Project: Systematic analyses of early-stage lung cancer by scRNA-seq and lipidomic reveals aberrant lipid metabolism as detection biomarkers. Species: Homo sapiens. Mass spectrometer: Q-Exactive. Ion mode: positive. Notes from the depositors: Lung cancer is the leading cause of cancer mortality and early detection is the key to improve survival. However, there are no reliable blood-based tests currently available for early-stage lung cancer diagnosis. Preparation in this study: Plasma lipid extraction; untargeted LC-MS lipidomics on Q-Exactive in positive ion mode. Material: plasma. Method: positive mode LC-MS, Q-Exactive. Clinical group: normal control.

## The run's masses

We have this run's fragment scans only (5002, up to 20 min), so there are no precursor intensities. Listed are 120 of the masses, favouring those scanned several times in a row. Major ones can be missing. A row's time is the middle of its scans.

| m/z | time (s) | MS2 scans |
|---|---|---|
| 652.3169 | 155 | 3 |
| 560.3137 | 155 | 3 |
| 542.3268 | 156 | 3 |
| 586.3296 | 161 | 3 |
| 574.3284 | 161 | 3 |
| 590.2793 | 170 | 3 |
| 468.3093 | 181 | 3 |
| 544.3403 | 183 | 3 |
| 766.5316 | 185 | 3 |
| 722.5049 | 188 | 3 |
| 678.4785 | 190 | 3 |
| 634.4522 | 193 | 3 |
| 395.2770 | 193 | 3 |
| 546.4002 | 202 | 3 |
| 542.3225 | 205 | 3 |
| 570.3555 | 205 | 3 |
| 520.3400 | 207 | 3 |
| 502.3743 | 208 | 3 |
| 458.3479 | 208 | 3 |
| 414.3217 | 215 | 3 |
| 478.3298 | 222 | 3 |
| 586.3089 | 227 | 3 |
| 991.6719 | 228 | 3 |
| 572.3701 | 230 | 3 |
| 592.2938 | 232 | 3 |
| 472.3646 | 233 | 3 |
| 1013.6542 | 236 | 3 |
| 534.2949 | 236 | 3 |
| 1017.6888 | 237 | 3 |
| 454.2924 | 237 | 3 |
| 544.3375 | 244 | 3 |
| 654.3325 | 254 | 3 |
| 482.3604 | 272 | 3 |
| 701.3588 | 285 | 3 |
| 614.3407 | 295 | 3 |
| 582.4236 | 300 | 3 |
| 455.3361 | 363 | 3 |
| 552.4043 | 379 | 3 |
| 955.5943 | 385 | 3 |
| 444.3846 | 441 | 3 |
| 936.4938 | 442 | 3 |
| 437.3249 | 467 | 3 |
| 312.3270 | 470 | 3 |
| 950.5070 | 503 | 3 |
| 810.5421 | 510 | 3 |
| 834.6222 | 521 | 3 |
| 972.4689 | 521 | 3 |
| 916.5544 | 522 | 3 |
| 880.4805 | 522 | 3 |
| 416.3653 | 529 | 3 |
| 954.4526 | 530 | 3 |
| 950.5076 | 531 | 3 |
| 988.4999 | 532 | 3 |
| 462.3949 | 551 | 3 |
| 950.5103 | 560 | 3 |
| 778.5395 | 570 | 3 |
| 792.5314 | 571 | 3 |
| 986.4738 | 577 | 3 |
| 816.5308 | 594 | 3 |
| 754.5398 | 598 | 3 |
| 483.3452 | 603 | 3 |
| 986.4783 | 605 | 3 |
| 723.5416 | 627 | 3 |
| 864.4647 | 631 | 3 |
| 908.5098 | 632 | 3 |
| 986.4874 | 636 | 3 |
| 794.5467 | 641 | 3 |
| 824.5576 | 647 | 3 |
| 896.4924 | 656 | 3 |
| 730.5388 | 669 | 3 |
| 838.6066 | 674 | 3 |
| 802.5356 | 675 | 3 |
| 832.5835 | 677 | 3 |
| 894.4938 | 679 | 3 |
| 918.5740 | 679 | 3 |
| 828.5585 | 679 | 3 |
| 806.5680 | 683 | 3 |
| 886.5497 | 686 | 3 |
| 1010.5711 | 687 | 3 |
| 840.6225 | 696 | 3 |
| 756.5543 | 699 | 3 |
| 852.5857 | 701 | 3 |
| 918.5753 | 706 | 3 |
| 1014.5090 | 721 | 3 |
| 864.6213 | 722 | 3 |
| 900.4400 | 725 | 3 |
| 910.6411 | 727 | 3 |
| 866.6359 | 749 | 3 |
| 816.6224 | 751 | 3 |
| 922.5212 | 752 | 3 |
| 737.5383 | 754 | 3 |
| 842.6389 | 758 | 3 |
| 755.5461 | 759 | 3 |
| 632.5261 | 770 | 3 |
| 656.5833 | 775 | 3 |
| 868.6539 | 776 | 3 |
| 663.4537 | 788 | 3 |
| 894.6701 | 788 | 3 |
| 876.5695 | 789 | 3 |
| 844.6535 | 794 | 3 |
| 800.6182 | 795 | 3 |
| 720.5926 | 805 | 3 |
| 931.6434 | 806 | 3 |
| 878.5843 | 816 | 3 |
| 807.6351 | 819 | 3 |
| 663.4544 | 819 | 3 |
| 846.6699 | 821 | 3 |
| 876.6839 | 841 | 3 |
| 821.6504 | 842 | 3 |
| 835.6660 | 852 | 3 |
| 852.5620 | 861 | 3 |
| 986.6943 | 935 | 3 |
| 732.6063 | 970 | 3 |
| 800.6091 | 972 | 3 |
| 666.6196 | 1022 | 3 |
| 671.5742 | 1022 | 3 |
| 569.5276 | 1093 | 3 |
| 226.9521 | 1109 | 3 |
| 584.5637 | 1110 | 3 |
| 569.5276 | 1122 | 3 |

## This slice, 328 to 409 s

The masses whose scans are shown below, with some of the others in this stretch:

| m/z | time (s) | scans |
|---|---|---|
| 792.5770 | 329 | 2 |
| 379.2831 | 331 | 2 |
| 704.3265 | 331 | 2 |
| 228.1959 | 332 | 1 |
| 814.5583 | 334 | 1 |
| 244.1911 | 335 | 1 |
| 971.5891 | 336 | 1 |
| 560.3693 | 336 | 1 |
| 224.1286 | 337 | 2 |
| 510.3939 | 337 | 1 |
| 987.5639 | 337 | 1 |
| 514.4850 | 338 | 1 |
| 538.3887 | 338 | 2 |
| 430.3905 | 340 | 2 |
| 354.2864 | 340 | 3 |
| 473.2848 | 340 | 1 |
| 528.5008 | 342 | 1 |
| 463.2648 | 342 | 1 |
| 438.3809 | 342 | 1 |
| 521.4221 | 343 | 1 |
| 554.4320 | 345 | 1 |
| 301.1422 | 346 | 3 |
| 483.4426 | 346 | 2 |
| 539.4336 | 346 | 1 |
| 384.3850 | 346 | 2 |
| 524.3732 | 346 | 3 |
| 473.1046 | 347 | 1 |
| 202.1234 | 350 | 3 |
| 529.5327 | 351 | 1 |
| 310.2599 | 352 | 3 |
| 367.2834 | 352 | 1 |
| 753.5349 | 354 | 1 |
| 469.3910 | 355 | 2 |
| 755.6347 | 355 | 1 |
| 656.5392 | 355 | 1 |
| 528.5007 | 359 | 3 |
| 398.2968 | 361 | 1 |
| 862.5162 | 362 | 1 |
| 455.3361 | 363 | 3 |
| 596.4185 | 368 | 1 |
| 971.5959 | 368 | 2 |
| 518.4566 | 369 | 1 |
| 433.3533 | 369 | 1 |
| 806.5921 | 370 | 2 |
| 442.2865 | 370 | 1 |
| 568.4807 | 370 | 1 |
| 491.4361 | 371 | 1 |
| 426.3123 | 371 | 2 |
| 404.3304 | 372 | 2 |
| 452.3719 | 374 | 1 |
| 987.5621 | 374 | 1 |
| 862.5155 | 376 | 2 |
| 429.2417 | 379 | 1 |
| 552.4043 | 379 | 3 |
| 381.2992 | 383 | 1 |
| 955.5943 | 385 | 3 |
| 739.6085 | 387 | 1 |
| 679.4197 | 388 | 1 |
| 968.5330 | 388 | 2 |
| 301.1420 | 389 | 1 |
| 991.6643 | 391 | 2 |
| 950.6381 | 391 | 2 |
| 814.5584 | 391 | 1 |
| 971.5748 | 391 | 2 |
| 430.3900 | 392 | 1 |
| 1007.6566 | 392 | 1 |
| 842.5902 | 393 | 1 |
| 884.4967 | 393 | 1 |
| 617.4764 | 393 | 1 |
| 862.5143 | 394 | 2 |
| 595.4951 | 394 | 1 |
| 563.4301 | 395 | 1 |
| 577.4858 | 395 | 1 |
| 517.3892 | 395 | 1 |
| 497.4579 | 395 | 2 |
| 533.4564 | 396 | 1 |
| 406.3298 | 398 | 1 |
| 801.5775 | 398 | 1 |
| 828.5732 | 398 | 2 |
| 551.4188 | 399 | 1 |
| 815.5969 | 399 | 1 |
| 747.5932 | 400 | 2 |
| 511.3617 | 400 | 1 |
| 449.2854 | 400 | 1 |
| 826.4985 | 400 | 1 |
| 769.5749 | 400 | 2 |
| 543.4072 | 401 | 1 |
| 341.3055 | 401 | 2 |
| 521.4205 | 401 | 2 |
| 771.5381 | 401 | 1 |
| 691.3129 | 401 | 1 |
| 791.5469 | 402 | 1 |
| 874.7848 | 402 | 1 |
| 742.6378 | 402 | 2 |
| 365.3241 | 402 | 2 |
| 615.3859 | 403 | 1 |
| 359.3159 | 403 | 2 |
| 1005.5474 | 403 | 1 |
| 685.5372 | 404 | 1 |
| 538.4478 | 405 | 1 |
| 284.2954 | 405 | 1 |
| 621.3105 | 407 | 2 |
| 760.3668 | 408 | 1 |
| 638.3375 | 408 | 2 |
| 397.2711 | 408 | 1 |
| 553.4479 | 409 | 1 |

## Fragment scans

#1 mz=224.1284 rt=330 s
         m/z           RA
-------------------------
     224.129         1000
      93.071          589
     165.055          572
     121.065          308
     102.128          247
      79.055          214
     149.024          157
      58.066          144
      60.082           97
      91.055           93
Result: Composition C12H18NO3+; not identified further.
Assigned peaks:
  58.066 = C3H8N+
  60.082 = C3H10N+
  79.055 = C6H7+
  91.055 = C7H7+
  93.071 = C7H9+
  121.065 = C8H9O+
  165.055 = C9H9O3+ (C3H9N lost)
  224.129 = C12H18NO3+ precursor

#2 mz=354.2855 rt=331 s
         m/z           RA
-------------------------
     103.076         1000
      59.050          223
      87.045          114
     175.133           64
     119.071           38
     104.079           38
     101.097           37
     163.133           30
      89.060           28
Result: Likely formula C17H36O6 ([M+NH4]+, ion C17H40NO6+). Likely class: Organooxygen compounds.
Candidates for C17H36O6 [M+NH4]+, with the chance of each:
  CCCCOCCOCCOCOCCOCCOCCCC: 0.42
  none of these: 0.58
Assigned peaks:
  59.050 = C3H7O+
  87.045 = C4H7O2+
  103.076 = C5H11O2+
  175.133 = C9H19O3+

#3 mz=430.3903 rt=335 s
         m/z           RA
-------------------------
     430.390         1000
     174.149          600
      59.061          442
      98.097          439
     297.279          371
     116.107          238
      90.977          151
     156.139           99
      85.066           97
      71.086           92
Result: Likely formula C25H51NO4 ([M+H]+, ion C25H52NO4+). Likely class: Fatty Acyls.
Candidates for C25H51NO4 [M+H]+, with the chance of each:
  CCCCCCCCCCCCCCCC(=O)OC(C)CN(CC(C)O)CC(C)O (in silico): 0.19
  none of these: 0.81
Assigned peaks:
  71.086 = C5H11+
  85.066 = C5H9O+
  98.097 = C6H12N+
  116.107 = C6H14NO+
  156.139 = C9H18NO+
  174.149 = C9H20NO2+
  297.279 = C19H37O2+
  430.390 = C25H52NO4+ precursor

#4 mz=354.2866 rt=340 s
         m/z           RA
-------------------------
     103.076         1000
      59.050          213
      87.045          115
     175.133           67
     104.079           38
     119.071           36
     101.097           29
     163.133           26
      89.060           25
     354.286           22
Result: Likely formula C17H36O6 ([M+NH4]+, ion C17H40NO6+). Likely class: Organooxygen compounds.
Candidates for C17H36O6 [M+NH4]+, with the chance of each:
  CCCCOCCOCCOCOCCOCCOCCCC: 0.42
  none of these: 0.58
Assigned peaks:
  59.050 = C3H7O+
  87.045 = C4H7O2+
  103.076 = C5H11O2+
  175.133 = C9H19O3+
  354.286 = C17H40NO6+ precursor

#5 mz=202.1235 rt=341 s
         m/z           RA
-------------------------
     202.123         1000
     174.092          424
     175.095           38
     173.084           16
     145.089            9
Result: Composition C13H16NO+; not identified further.
Assigned peaks:
  174.092 = C11H12NO+ (C2H4 lost)
  202.123 = C13H16NO+ precursor

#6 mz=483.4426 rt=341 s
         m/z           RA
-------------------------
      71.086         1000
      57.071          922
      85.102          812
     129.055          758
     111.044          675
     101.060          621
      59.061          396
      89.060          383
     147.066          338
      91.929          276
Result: Likely formula C30H58O4 ([M+H]+, ion C30H59O4+). Likely class: Fatty Acyls.
Candidates for C30H58O4 [M+H]+, with the chance of each:
  bis(10-methylundecyl) hexanedioate, CC(C)CCCCCCCCCOC(=O)CCCCC(=O)OCCCCCCCCCC(C)C: 0.24
  didodecyl hexanedioate, CCCCCCCCCCCCOC(=O)CCCCC(=O)OCCCCCCCCCCCC: 0.09
  bis(2-ethyldecyl) hexanedioate, CCCCCCCCC(CC)COC(=O)CCCCC(=O)OCC(CC)CCCCCCCC: 0.05
  bis(2-butyloctyl) hexanedioate, CCCCCCC(CCCC)COC(=O)CCCCC(=O)OCC(CCCC)CCCCCC: 0.04
  none of these: 0.58
Assigned peaks:
  57.071 = C4H9+
  71.086 = C5H11+
  85.102 = C6H13+
  101.060 = C5H9O2+
  111.044 = C6H7O2+
  129.055 = C6H9O3+
  147.066 = C6H11O4+

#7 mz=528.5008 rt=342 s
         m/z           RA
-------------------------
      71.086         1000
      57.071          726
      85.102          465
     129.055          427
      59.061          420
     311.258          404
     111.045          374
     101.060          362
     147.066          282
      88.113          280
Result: Composition C32H66NO4+; not identified further. Likely class: Fatty Acyls.
Assigned peaks:
  57.071 = C4H9+
  71.086 = C5H11+
  85.102 = C6H13+
  101.060 = C5H9O2+
  111.045 = C6H7O2+
  129.055 = C6H9O3+
  147.066 = C6H11O4+

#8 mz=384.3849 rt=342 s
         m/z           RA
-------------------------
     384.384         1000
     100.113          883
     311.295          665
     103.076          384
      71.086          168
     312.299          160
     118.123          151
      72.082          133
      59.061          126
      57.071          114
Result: Tentatively Diethylaminoethyl stearate, CCCCCCCCCCCCCCCCCC(=O)OCCN(CC)CC or a related isomer (C24H49NO2, [M+H]+). Likely class: Fatty Acyls.
Assigned peaks:
  57.071 = C4H9+
  71.086 = C5H11+
  72.082 = C4H10N+
  100.113 = C6H14N+
  103.076 = C5H11O2+
  118.123 = C6H16NO+
  311.295 = C20H39O2+ (C4H11N lost)
  384.384 = C24H50NO2+ precursor

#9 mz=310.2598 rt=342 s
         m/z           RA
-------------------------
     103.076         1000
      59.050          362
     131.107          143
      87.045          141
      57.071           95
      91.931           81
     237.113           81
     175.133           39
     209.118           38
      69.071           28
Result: Likely formula C15H32O5 ([M+NH4]+, ion C15H36NO5+). Likely class: Organooxygen compounds.
Candidates for C15H32O5 [M+NH4]+, with the chance of each:
  CCCCOCCOCCOCOCCOCCCC (in silico): 0.19
  none of these: 0.81
Assigned peaks:
  57.071 = C4H9+
  59.050 = C3H7O+
  87.045 = C4H7O2+
  103.076 = C5H11O2+
  131.107 = C7H15O2+

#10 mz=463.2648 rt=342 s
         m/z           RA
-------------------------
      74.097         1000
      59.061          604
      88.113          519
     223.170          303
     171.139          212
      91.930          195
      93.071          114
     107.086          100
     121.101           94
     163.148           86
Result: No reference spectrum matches. Ranked ion formulas (unconfirmed): C21H39N2O9+ 0.15. Fragments with one fitting formula: 107.086 C8H11+, 93.071 C7H9+, 88.113 C5H14N+, 74.097 C4H12N+, 59.061 C2H7N2+.

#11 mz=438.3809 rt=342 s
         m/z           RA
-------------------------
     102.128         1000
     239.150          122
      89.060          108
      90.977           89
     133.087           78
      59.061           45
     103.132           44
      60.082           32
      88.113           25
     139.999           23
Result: Best ion formula, uncertain: C23H52NO6+. Likely class: Organooxygen compounds.
Assigned peaks:
  239.150 = C10H23O6+

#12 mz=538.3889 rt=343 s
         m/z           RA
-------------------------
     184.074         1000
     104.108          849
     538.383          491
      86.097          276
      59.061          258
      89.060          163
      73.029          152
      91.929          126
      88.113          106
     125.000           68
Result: LPC 19:0, C27H56NO7P, [M+H]+; lysophosphatidylcholine by its class-specific fragments.
Assigned peaks:
  73.029 = C3H5O2+
  86.097 = C5H12N+
  88.113 = C5H14N+
  104.108 = C5H14NO+
  125.000 = C2H6O4P+
  184.074 = C5H15NO4P+

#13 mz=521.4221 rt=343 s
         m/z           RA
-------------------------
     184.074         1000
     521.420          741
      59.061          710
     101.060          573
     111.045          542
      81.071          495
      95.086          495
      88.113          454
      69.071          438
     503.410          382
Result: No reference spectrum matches. No formula scored well. Fragments with one fitting formula: 95.086 C7H11+, 88.113 C5H14N+, 81.071 C6H9+, 69.071 C5H9+, 59.061 C2H7N2+.

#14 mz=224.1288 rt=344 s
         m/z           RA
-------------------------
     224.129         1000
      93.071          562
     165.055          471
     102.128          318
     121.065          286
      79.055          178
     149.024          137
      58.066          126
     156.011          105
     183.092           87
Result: Composition C12H18NO3+; not identified further.
Assigned peaks:
  58.066 = C3H8N+
  79.055 = C6H7+
  93.071 = C7H9+
  121.065 = C8H9O+
  165.055 = C9H9O3+ (C3H9N lost)
  224.129 = C12H18NO3+ precursor

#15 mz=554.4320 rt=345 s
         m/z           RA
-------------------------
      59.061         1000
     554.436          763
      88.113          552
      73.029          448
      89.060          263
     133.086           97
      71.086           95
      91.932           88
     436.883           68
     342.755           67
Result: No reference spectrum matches. Ranked ion formulas (unconfirmed): C34H56N3O3+ 0.19. Fragments with one fitting formula: 89.060 C4H9O2+, 88.113 C5H14N+, 73.029 C3H5O2+, 71.086 C5H11+, 59.061 C2H7N2+.

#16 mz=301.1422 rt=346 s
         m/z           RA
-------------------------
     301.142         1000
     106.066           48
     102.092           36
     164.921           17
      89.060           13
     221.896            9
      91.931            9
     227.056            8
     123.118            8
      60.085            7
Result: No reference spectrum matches. No formula scored well. Fragments with one fitting formula: 123.118 C9H15+, 106.066 C7H8N+, 89.060 C4H9O2+.

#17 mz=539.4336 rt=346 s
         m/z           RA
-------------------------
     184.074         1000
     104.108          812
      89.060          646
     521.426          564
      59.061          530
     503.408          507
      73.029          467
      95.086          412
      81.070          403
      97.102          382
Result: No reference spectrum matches. No formula scored well. Precursor loses H2O to 521.426. Fragments with one fitting formula: 104.108 C5H14NO+, 97.102 C7H13+, 95.086 C7H11+, 89.060 C4H9O2+, 81.070 C6H9+, 73.029 C3H5O2+, 59.061 C2H7N2+.

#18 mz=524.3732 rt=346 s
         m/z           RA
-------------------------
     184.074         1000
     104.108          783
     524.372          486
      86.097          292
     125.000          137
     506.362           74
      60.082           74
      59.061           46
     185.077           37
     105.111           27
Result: Level 3: LPC 18:0 | C26H54NO7P | [M+H]+. The spectrum gives chain length, not branching or attachment site.
Assigned peaks:
  60.082 = C3H10N+
  86.097 = C5H12N+
  104.108 = C5H14NO+
  125.000 = C2H6O4P+
  184.074 = C5H15NO4P+
  506.362 = C26H53NO6P+ (H2O lost)
  524.372 = C26H55NO7P+ precursor

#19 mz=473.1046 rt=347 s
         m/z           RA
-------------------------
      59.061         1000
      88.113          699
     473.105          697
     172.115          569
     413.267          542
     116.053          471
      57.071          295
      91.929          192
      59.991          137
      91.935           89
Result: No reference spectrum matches. No formula scored well. Fragments with one fitting formula: 88.113 C5H14N+, 59.061 C2H7N2+, 57.071 C4H9+.

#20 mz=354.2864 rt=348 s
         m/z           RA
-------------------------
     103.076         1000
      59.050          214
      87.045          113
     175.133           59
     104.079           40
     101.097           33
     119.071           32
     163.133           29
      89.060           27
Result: Likely formula C17H36O6 ([M+NH4]+, ion C17H40NO6+). Likely class: Organooxygen compounds.
Candidates for C17H36O6 [M+NH4]+, with the chance of each:
  CCCCOCCOCCOCOCCOCCOCCCC: 0.42
  none of these: 0.58
Assigned peaks:
  59.050 = C3H7O+
  87.045 = C4H7O2+
  103.076 = C5H11O2+
  175.133 = C9H19O3+

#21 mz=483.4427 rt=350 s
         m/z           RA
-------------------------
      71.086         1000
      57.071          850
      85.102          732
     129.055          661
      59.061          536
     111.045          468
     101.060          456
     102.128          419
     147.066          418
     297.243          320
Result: Likely formula C30H58O4 ([M+H]+, ion C30H59O4+). Likely class: Fatty Acyls.
Candidates for C30H58O4 [M+H]+, with the chance of each:
  bis(10-methylundecyl) hexanedioate, CC(C)CCCCCCCCCOC(=O)CCCCC(=O)OCCCCCCCCCC(C)C: 0.24
  didodecyl hexanedioate, CCCCCCCCCCCCOC(=O)CCCCC(=O)OCCCCCCCCCCCC: 0.09
  bis(2-ethyldecyl) hexanedioate, CCCCCCCCC(CC)COC(=O)CCCCC(=O)OCC(CC)CCCCCCCC: 0.05
  bis(2-butyloctyl) hexanedioate, CCCCCCC(CCCC)COC(=O)CCCCC(=O)OCC(CCCC)CCCCCC: 0.04
  none of these: 0.58
Assigned peaks:
  57.071 = C4H9+
  71.086 = C5H11+
  85.102 = C6H13+
  101.060 = C5H9O2+
  111.045 = C6H7O2+
  129.055 = C6H9O3+
  147.066 = C6H11O4+
  297.243 = C18H33O3+

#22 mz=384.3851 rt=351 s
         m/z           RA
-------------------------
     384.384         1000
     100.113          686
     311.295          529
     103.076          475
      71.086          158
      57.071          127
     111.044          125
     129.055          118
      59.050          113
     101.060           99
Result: Best ion formula, uncertain: C24H50NO2+.
Assigned peaks:
  57.071 = C4H9+
  59.050 = C3H7O+
  71.086 = C5H11+
  100.113 = C6H14N+
  101.060 = C5H9O2+
  103.076 = C5H11O2+
  311.295 = C20H39O2+ (C4H11N lost)
  384.384 = C24H50NO2+ precursor

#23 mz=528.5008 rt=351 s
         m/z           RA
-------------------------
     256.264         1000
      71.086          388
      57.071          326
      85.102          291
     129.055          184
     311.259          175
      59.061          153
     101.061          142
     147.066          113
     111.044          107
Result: Composition C32H66NO4+; not identified further. Likely class: Fatty Acyls.
Assigned peaks:
  57.071 = C4H9+
  71.086 = C5H11+
  85.102 = C6H13+
  101.061 = C5H9O2+
  111.044 = C6H7O2+
  129.055 = C6H9O3+
  147.066 = C6H11O4+
  256.264 = C16H34NO+

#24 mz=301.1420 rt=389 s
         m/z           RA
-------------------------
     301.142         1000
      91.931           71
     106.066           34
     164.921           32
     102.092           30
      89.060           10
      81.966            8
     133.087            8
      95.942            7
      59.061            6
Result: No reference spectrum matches. No formula scored well. Fragments with one fitting formula: 106.066 C7H8N+, 89.060 C4H9O2+, 59.061 C2H7N2+.

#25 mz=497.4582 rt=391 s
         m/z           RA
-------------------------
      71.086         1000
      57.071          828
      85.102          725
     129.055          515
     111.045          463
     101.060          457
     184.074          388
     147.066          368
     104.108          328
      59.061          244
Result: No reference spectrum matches. No formula scored well. Fragments with one fitting formula: 104.108 C5H14NO+, 85.102 C6H13+, 71.086 C5H11+, 59.061 C2H7N2+, 57.071 C4H9+.

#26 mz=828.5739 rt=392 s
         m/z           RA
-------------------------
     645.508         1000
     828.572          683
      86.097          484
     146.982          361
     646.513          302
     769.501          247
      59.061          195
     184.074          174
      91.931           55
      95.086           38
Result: Tentatively the lipid PC 35:1;O2 (C43H84NO10P, [M+Na]+).
Assigned peaks:
  86.097 = C5H12N+
  146.982 = C2H5NaO4P+
  769.501 = C40H75NaO10P+ (C3H9N lost)
  828.572 = C43H84NNaO10P+ precursor

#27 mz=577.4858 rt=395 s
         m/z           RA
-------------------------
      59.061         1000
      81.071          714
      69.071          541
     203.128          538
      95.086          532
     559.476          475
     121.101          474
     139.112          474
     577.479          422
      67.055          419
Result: Best ion formula, uncertain: C36H65O5+. A better scan would help confirm this.
Assigned peaks:
  67.055 = C5H7+
  69.071 = C5H9+
  81.071 = C6H9+
  95.086 = C7H11+
  121.101 = C9H13+
  139.112 = C9H15O+
  203.128 = C10H19O4+
  559.476 = C36H63O4+ (H2O lost)

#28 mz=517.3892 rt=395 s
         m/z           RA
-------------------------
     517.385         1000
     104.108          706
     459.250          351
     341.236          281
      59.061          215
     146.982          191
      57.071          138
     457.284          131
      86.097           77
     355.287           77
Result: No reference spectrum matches. No formula scored well. Fragments with one fitting formula: 104.108 C5H14NO+, 86.097 C5H12N+, 59.061 C2H7N2+, 57.071 C4H9+.

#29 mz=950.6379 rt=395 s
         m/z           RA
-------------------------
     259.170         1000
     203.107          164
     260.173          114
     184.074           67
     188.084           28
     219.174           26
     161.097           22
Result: Best ion formula, uncertain: C56H88NO11+.
Assigned peaks:
  203.107 = C13H15O2+
  259.170 = C17H23O2+

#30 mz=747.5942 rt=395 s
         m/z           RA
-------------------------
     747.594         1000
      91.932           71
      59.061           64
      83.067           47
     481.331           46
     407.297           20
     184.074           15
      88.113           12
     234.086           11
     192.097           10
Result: Best ion formula, uncertain: C42H84O8P+. A better scan would help confirm this.

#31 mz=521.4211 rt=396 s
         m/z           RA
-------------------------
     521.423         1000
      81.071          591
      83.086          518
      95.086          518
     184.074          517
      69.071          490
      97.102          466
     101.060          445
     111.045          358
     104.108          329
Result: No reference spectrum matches. No formula scored well. Fragments with one fitting formula: 104.108 C5H14NO+, 97.102 C7H13+, 95.086 C7H11+, 83.086 C6H11+, 81.071 C6H9+, 69.071 C5H9+.

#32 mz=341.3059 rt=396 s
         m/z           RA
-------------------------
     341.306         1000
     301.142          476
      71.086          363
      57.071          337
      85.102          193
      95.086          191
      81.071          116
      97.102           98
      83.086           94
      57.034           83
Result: Best ion formula, uncertain: C21H41O3+.
Assigned peaks:
  57.034 = C3H5O+
  57.071 = C4H9+
  71.086 = C5H11+
  81.071 = C6H9+
  83.086 = C6H11+
  85.102 = C6H13+
  95.086 = C7H11+
  97.102 = C7H13+
  341.306 = C21H41O3+ precursor

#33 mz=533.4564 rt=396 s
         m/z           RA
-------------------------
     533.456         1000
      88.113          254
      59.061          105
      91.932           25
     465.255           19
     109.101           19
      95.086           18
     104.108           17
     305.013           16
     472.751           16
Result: Composition C32H62NaO4+; not identified further. This ion alone may not settle the call.

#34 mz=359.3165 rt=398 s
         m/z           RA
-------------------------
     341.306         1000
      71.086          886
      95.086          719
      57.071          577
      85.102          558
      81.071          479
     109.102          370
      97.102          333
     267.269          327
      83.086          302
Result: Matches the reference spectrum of MG 18:0: C21H42O4, ion [M+H]+. (monoacylglycerol).
Assigned peaks:
  57.071 = C4H9+
  71.086 = C5H11+
  81.071 = C6H9+
  83.086 = C6H11+
  85.102 = C6H13+
  95.086 = C7H11+
  97.102 = C7H13+
  109.102 = C8H13+
  267.269 = C18H35O+ (C3H8O3 lost)
  341.306 = C21H41O3+ (H2O lost)

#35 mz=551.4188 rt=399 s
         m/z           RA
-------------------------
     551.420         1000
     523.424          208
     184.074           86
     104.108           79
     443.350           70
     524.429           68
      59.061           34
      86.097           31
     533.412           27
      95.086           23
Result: Best ion formula, uncertain: C28H60N2O6P+.
Candidates for C28H59N2O6P [M+H]+, with the chance of each:
  CCCCCCCCCCCCCCCCCC(=O)NCC(COP(=O)([O-])OCC[N+](C)(C)C)OCC: 0.17
  none of these: 0.83
Assigned peaks:
  59.061 = C2H7N2+
  86.097 = C5H12N+
  95.086 = C7H11+
  104.108 = C5H14NO+
  184.074 = C5H15NO4P+
  523.424 = C27H60N2O5P+ (CO lost)
  533.412 = C28H58N2O5P+ (H2O lost)
  551.420 = C28H60N2O6P+ precursor

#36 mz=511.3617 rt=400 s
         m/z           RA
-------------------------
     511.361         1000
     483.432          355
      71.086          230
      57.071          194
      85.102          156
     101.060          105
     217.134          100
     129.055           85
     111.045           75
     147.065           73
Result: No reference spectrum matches. No formula scored well. Fragments with one fitting formula: 85.102 C6H13+, 71.086 C5H11+, 57.071 C4H9+.

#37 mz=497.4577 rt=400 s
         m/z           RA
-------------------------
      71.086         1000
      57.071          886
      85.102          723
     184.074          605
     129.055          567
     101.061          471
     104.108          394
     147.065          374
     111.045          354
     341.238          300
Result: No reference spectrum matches. No formula scored well. Fragments with one fitting formula: 104.108 C5H14NO+, 85.102 C6H13+, 71.086 C5H11+, 57.071 C4H9+.

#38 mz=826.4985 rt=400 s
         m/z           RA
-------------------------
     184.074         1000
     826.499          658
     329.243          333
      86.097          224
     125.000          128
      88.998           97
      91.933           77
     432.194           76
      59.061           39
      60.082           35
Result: Best ion formula, uncertain: C42H78KNO10P+. This ion alone may not settle the call.
Assigned peaks:
  86.097 = C5H12N+
  826.499 = C42H78KNO10P+ precursor

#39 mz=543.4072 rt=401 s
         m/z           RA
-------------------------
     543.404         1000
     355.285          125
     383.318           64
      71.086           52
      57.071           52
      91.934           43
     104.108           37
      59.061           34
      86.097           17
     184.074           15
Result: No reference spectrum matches. No formula scored well. Fragments with one fitting formula: 104.108 C5H14NO+, 86.097 C5H12N+, 71.086 C5H11+, 59.061 C2H7N2+, 57.071 C4H9+.

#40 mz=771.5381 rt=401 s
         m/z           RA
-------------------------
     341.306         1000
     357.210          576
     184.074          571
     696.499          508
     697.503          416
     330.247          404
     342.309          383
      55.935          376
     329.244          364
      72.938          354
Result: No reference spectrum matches. No formula scored well.

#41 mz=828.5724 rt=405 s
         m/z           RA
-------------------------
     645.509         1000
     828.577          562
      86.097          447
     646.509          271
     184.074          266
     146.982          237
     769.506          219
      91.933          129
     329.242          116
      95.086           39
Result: Tentatively the lipid PC 35:1;O2 (C43H84NO10P, [M+Na]+).
Assigned peaks:
  86.097 = C5H12N+
  146.982 = C2H5NaO4P+
  769.506 = C40H75NaO10P+ (C3H9N lost)
  828.577 = C43H84NNaO10P+ precursor

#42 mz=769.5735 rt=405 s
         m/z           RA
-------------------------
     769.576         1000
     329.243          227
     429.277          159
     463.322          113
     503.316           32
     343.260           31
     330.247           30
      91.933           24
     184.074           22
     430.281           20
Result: Best ion formula, uncertain: C42H83NaO8P+. This ion alone may not settle the call.

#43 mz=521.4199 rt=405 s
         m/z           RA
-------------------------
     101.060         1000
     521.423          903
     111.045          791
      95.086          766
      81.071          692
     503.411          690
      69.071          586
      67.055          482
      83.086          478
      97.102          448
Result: Best ion formula, uncertain: C32H57O5+. This ion alone may not settle the call.
Assigned peaks:
  67.055 = C5H7+
  69.071 = C5H9+
  81.071 = C6H9+
  83.086 = C6H11+
  95.086 = C7H11+
  97.102 = C7H13+
  101.060 = C5H9O2+
  111.045 = C6H7O2+
  503.411 = C32H55O4+ (H2O lost)
  521.423 = C32H57O5+ precursor

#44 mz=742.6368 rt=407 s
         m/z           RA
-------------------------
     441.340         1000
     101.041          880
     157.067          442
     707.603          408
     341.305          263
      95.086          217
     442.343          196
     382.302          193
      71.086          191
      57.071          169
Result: diacylglycerol; DG 18:0_26:6; C47H80O5; [M+NH4]+. Chain lengths come from the fragments; sn-positions and double-bond positions are open.
Assigned peaks:
  57.071 = C4H9+
  71.086 = C5H11+
  95.086 = C7H11+
  341.305 = C21H41O3+
  441.340 = C29H45O3+
  707.603 = C47H79O4+ (H2O + NH3 lost)

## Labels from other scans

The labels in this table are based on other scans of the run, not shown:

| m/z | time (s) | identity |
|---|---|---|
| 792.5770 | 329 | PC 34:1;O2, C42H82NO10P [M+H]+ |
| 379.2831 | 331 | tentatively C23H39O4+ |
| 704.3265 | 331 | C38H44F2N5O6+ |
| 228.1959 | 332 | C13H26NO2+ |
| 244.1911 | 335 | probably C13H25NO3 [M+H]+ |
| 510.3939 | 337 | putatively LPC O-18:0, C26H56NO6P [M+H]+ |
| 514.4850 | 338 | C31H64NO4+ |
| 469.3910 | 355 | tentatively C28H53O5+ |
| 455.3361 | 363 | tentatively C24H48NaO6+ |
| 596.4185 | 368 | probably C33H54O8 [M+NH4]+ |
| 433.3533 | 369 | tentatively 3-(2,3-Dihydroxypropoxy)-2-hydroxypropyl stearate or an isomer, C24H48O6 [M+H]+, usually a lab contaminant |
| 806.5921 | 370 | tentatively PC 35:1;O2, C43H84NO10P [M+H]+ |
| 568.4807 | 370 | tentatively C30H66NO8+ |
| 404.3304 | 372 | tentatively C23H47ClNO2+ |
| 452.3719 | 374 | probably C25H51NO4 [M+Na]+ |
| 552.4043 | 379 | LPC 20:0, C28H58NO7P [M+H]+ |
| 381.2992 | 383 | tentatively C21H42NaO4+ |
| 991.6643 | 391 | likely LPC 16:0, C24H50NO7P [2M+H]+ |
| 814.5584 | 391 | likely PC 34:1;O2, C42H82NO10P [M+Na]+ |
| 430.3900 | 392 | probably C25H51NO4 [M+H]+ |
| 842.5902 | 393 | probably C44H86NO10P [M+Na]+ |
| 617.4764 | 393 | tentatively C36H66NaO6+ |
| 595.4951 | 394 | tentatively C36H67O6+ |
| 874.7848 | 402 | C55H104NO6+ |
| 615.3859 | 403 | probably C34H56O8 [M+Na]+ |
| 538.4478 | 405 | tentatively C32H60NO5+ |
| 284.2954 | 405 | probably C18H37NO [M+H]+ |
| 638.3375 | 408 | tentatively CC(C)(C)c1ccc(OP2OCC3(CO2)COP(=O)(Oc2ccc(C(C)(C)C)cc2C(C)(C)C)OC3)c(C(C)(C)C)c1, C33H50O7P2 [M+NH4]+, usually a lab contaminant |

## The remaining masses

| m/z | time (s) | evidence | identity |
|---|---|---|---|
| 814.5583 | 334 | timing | probably [M+Na]+ of the molecule that gives 792.5770 (PC 34:1;O2) |
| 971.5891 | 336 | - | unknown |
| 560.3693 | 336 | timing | probably [M+Na]+ of the molecule that gives 538.3887 (LPC 19:0) |
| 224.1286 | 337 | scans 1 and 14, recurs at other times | C12H18NO3+ (perhaps background, or a peak's tail) |
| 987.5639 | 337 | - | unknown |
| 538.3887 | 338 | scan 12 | LPC 19:0, C27H56NO7P [M+H]+ |
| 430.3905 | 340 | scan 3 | probably C25H51NO4 [M+H]+ |
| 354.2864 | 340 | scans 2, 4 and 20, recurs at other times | probably C17H36O6 [M+NH4]+ (perhaps background, or a peak's tail) |
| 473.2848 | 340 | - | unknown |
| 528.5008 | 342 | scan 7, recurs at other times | C32H66NO4+ (perhaps background, or a peak's tail) |
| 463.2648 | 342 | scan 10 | unknown |
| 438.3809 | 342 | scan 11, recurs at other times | tentatively C23H52NO6+ (perhaps background, or a peak's tail) |
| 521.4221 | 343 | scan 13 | unknown |
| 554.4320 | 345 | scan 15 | unknown |
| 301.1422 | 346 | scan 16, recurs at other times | unknown (perhaps background, or a peak's tail) |
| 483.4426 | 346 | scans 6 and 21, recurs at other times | probably C30H58O4 [M+H]+ (perhaps background, or a peak's tail) |
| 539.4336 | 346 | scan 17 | unknown |
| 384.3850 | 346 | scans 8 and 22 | tentatively Diethylaminoethyl stearate or an isomer, C24H49NO2 [M+H]+, usually a lab contaminant |
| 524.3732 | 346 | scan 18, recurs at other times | LPC 18:0, C26H54NO7P [M+H]+ (perhaps background, or a peak's tail) |
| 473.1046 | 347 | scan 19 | unknown |
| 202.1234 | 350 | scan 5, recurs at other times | C13H16NO+ (perhaps background, or a peak's tail) |
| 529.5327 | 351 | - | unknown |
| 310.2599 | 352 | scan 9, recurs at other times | probably C15H32O5 [M+NH4]+ (perhaps background, or a peak's tail) |
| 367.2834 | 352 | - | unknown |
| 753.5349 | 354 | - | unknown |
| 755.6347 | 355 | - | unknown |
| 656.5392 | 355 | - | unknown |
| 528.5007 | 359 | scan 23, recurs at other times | C32H66NO4+ (perhaps background, or a peak's tail) |
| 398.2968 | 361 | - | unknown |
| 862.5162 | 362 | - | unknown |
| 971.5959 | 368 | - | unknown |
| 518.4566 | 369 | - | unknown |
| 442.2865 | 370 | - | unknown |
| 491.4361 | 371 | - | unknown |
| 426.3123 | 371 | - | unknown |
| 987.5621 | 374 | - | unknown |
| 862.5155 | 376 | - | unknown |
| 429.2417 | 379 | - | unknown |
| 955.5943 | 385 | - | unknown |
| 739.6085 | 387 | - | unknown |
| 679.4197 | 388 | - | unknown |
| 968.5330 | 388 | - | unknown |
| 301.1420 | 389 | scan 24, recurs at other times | unknown (perhaps background, or a peak's tail) |
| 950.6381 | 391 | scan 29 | tentatively C56H88NO11+ |
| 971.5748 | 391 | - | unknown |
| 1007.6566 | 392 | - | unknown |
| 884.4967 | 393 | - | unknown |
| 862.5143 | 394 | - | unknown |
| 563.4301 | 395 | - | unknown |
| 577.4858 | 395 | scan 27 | tentatively C36H65O5+ |
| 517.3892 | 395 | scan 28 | unknown |
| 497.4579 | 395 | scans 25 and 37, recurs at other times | unknown (perhaps background, or a peak's tail) |
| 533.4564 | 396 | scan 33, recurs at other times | probably C32H62NaO4+ (perhaps background, or a peak's tail) |
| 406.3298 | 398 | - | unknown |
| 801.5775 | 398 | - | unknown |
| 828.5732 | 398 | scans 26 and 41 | tentatively PC 35:1;O2, C43H84NO10P [M+Na]+ |
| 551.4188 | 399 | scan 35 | tentatively C28H60N2O6P+ |
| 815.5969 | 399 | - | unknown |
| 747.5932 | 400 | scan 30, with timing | tentatively C42H84O8P+, though it may just be [M+Na]+ of the molecule that gives 742.6378 (DG 18:0_26:6) |
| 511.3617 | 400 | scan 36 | unknown |
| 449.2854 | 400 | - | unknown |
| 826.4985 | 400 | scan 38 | tentatively C42H78KNO10P+ |
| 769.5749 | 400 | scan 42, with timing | tentatively C42H83NaO8P+, though it may just be [M+2Na-H]+ of the molecule that gives 742.6378 (DG 18:0_26:6) |
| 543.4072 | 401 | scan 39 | unknown |
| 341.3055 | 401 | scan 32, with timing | probably [M+H-H2O]+ of the molecule that gives 359.3159 (putatively MG 18:0) |
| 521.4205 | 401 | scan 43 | tentatively C32H57O5+ |
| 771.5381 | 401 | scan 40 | unknown |
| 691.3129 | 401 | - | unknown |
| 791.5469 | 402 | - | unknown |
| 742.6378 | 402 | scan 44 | DG 18:0_26:6, C47H80O5 [M+NH4]+ |
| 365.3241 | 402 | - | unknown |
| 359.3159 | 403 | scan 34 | putatively MG 18:0, C21H42O4 [M+H]+ |
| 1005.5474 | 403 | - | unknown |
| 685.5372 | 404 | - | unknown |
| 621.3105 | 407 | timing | probably [M+H]+ of the molecule that gives 638.3375 (C33H50O7P2), usually a lab contaminant |
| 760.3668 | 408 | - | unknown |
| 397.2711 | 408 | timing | probably [M+K]+ of the molecule that gives 359.3159 (putatively MG 18:0) |
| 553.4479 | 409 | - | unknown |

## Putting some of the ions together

- At 329 s, 2 masses probably come from one molecule, PC 34:1;O2 (C42H82NO10P): 792.5770 [M+H]+ and 814.5583 [M+Na]+.
- At 338 s, 2 masses probably come from one molecule, LPC 19:0 (C27H56NO7P): 538.3887 [M+H]+ and 560.3693 [M+Na]+.
- At 403 s, 3 masses probably come from one molecule, putatively MG 18:0 (C21H42O4): 359.3159 [M+H]+, 397.2711 [M+K]+ and 341.3055 [M+H-H2O]+.
- At 408 s, 2 masses probably come from one molecule, tentatively CC(C)(C)c1ccc(OP2OCC3(CO2)COP(=O)(Oc2ccc(C(C)(C)C)cc2C(C)(C)C)OC3)c(C(C)(C)C)c1 (C33H50O7P2), usually a lab contaminant: 638.3375 [M+NH4]+ and 621.3105 [M+H]+.